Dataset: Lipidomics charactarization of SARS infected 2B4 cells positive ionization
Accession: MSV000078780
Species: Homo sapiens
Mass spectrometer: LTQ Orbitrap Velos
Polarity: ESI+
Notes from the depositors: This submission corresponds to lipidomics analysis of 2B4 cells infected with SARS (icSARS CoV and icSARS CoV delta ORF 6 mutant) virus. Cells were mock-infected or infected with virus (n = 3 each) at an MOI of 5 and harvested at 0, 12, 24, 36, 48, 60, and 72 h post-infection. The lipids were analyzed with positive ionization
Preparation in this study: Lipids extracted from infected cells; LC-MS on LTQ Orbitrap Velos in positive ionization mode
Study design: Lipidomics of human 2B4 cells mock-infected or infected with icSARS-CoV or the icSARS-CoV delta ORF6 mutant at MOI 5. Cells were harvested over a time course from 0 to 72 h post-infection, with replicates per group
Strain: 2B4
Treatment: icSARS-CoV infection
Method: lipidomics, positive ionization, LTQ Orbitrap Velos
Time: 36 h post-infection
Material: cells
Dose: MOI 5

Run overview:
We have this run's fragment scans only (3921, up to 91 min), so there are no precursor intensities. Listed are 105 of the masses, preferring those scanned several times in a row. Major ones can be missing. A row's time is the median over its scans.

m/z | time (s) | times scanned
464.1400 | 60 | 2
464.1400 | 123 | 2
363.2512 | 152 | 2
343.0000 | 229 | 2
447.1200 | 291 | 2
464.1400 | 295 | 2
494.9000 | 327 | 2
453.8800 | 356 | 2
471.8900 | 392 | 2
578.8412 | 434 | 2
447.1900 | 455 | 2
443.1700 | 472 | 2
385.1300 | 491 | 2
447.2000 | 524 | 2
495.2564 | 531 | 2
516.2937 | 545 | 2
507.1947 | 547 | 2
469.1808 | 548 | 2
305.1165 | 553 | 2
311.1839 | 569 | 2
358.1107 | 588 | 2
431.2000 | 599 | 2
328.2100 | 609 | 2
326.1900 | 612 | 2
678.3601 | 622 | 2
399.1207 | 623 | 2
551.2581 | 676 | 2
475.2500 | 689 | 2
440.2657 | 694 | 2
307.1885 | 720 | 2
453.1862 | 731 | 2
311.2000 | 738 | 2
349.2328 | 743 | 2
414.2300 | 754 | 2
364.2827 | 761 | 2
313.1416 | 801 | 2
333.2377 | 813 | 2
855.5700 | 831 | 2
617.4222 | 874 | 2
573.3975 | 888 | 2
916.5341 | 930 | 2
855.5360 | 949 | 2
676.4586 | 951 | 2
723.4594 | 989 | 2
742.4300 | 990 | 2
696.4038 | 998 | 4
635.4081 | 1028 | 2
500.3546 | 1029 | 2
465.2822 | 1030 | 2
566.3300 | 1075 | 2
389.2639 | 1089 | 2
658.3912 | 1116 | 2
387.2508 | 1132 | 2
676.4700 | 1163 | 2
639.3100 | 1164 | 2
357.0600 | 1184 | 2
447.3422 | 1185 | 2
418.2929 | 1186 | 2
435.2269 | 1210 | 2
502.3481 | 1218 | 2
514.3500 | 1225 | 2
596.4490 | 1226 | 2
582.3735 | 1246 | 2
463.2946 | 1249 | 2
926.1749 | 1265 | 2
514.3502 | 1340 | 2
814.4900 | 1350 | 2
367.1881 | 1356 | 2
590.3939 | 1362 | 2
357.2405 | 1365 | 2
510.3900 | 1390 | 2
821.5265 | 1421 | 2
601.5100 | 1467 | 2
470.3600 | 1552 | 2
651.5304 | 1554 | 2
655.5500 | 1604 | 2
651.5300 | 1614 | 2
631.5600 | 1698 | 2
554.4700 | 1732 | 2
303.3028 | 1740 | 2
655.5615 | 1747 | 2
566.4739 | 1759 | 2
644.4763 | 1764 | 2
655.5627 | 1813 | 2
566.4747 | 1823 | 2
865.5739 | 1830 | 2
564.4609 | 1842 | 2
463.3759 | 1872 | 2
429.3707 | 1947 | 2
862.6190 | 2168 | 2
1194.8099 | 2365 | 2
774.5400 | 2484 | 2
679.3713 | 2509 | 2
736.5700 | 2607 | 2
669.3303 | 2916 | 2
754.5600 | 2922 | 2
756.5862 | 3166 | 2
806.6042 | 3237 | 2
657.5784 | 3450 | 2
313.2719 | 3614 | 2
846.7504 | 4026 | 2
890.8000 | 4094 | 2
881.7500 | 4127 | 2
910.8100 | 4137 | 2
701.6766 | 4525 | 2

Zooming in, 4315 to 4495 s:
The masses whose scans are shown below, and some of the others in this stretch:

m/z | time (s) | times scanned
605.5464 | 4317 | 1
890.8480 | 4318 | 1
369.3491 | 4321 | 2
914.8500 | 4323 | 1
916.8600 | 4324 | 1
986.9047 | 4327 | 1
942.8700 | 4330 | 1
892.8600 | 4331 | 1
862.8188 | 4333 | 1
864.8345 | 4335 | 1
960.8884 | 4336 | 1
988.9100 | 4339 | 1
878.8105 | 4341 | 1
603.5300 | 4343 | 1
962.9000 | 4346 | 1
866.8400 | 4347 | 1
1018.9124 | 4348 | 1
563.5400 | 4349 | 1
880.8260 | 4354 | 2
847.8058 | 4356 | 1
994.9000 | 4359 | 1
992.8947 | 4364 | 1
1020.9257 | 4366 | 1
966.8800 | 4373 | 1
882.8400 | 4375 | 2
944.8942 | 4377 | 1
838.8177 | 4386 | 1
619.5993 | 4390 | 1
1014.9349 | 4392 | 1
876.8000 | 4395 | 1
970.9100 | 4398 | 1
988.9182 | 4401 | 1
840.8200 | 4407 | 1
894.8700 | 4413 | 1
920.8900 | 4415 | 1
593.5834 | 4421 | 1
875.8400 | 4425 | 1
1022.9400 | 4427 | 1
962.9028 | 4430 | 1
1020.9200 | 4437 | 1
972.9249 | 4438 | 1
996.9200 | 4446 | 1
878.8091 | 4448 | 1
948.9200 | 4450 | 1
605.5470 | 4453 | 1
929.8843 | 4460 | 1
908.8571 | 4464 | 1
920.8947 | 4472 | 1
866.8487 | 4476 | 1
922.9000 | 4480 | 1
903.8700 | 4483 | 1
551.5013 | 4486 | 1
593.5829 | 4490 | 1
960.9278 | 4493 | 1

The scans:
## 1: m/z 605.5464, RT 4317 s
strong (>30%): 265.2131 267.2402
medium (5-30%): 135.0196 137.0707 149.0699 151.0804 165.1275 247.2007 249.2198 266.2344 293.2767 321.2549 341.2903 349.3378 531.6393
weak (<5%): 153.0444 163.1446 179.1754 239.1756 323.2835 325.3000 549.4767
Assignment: The ion is C39H73O4+. A better scan would help confirm this.

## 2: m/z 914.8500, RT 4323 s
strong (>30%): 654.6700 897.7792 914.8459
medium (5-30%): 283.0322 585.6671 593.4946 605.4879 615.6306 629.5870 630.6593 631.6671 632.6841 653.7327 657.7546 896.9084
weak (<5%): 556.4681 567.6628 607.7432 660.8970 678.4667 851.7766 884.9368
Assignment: Ion formula probably C59H112NO5+. This ion alone may not settle the call.

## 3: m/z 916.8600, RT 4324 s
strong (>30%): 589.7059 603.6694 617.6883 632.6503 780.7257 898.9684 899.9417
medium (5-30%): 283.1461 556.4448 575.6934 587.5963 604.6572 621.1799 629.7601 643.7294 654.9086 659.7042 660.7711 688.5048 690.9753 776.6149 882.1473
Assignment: Ion formula probably C59H114NO5+. A better scan would help confirm this.

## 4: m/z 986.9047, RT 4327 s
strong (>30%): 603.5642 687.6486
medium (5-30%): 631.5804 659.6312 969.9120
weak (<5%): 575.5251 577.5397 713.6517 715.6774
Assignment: Ion formula probably C63H120NO6+.
Peak assignments:
659.6312: C44H83O3+
687.6486: C42H87O6+

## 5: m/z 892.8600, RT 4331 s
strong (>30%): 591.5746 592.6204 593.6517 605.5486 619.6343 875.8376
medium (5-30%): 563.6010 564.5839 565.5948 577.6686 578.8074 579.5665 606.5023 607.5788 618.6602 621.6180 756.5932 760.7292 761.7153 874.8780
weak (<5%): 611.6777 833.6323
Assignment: Ion formula probably C57H114NO5+. A better scan would help confirm this.

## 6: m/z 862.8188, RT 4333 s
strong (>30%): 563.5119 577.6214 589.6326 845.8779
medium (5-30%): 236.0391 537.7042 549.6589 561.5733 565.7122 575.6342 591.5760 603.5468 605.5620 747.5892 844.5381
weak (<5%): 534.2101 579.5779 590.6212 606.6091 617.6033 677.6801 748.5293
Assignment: Ion formula probably C55H108NO5+. A better scan would help confirm this. Much of the strong signal is not assigned to this ion.

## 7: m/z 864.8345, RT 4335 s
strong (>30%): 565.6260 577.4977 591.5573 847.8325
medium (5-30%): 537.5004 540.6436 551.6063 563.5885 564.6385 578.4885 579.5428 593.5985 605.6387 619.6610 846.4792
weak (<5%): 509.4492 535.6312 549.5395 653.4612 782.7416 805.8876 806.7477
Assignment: Ion formula probably C55H110NO5+. (p = 0.79).
Peak assignments:
565.6260: C39H81O+

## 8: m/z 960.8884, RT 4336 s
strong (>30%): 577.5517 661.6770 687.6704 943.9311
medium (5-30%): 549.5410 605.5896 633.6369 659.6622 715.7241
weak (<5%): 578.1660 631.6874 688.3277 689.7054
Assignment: The ion is C61H118NO6+. A better scan would help confirm this.

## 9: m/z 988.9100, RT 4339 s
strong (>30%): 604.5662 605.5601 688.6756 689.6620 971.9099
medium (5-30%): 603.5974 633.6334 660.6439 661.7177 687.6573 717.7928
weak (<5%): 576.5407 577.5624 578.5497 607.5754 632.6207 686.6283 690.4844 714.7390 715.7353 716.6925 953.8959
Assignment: The ion is C63H120NO6+. The selected precursor is its M+2 isotope peak.

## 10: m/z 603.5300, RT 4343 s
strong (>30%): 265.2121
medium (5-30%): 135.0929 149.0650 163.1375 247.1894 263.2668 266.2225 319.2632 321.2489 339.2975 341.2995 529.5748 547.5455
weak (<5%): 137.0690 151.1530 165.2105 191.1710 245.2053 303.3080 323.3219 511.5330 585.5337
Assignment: Ion formula probably C39H71O4+. A better scan would help confirm this. Much of the strong signal is not assigned to this ion.

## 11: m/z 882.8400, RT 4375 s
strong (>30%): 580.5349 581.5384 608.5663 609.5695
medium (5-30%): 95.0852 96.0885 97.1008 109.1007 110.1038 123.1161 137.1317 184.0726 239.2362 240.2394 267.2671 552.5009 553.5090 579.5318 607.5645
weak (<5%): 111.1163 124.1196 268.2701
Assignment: By mass alone: 137.1317 C10H17+, 123.1161 C9H15+, 109.1007 C8H13+, 97.1008 C7H13+, 95.0852 C7H11+. No formula scored well. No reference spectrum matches.

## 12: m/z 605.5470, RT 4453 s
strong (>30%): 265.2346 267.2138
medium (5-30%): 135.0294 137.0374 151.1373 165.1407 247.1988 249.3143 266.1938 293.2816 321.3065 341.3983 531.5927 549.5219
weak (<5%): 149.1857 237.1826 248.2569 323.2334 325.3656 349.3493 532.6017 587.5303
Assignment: Ion formula probably C39H73O4+.

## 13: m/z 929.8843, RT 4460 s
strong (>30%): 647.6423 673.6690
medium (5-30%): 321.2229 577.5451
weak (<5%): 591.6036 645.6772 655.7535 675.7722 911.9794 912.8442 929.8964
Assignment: Ion formula probably C61H117O5+.

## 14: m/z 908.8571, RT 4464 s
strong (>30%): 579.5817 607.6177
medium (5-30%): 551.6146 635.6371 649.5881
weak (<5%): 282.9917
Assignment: The ion is C57H114NO6+.

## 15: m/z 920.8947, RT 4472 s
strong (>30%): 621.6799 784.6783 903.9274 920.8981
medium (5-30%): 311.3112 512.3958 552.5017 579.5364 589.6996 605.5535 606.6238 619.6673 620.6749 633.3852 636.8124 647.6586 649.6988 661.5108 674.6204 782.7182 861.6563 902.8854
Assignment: Ion formula probably C59H118NO5+. A better scan would help confirm this.

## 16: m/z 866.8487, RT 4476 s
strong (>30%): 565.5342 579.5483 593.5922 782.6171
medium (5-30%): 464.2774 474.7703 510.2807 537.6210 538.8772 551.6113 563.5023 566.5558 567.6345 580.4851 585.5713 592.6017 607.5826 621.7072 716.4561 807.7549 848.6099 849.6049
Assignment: Ion formula probably C55H112NO5+. Much of the strong signal is not assigned to this ion.

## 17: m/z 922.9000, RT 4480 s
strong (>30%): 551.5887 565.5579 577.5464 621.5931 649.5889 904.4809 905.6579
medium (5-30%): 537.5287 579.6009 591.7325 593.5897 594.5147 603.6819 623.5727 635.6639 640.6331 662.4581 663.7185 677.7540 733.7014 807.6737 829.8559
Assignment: Ion formula probably C59H118NO5+. The selected precursor is its M+2 isotope peak.

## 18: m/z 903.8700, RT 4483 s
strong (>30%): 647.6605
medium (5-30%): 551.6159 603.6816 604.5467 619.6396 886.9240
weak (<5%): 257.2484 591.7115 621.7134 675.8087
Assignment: Ion formula probably C59H115O5+. This ion alone may not settle the call.

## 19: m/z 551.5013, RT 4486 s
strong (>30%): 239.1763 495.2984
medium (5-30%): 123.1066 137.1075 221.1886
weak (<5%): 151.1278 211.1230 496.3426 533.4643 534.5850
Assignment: The ion is C35H67O4+. A better scan would help confirm this.

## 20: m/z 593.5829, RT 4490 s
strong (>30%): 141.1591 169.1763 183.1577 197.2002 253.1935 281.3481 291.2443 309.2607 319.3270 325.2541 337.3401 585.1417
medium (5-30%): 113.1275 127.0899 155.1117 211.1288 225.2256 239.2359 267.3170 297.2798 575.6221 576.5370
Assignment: Ion formula probably C39H77O3+. A better scan would help confirm this. Much of the strong signal is not assigned to this ion.

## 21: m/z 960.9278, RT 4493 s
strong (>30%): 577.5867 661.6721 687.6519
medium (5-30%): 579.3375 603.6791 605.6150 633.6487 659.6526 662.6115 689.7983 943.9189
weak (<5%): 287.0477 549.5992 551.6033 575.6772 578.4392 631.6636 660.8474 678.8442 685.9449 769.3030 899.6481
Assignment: Ion formula probably C62H122NO5+. (p = 0.59).
Peak assignments:
577.5867: C39H77O2+
603.6791: C43H87+
687.6519: C45H85NO3+•

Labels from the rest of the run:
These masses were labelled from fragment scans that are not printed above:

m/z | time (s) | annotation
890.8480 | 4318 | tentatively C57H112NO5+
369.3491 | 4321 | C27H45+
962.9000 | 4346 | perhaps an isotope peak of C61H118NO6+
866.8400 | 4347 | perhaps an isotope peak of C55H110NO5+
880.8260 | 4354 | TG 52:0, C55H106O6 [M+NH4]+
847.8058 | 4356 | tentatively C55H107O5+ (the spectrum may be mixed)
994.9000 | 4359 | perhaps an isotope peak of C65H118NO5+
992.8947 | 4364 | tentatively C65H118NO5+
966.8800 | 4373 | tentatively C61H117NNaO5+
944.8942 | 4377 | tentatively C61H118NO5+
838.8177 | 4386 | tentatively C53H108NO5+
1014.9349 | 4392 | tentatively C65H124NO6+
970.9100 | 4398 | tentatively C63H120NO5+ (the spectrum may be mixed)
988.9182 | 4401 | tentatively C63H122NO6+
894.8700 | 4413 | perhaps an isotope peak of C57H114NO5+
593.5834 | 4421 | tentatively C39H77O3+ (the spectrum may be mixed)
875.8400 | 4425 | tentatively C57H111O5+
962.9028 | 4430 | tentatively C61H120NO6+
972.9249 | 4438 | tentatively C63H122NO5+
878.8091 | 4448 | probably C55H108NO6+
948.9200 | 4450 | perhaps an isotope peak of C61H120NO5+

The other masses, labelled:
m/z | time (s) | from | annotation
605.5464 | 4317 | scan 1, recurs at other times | probably C39H73O4+ (perhaps background, or a peak's tail)
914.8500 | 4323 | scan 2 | tentatively C59H112NO5+
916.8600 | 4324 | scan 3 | tentatively C59H114NO5+
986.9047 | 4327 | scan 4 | tentatively C63H120NO6+
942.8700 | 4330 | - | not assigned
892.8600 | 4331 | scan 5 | tentatively C57H114NO5+
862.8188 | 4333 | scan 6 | tentatively C55H108NO5+ (the spectrum may be mixed)
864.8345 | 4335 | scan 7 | tentatively C55H110NO5+
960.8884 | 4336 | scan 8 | probably C61H118NO6+
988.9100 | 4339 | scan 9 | perhaps an isotope peak of C63H120NO6+
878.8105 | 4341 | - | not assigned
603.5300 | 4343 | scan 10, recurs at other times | tentatively C39H71O4+ (the spectrum may be mixed) (perhaps background, or a peak's tail)
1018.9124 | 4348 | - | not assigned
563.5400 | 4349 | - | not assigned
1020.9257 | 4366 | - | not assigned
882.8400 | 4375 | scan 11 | not assigned
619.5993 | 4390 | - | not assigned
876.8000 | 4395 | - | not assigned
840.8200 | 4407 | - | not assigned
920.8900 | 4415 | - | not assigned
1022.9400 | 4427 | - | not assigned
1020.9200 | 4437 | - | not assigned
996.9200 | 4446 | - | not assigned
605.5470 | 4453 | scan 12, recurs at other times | tentatively C39H73O4+ (perhaps background, or a peak's tail)
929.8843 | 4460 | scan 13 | tentatively C61H117O5+
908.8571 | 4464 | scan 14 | probably C57H114NO6+
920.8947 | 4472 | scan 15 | tentatively C59H118NO5+
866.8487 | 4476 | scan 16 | tentatively C55H112NO5+ (the spectrum may be mixed)
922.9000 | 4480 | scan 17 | perhaps an isotope peak of C59H118NO5+
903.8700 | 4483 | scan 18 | tentatively C59H115O5+
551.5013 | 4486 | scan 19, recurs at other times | probably C35H67O4+ (perhaps background, or a peak's tail)
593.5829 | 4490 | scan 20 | tentatively C39H77O3+ (the spectrum may be mixed)
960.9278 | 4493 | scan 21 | tentatively C62H122NO5+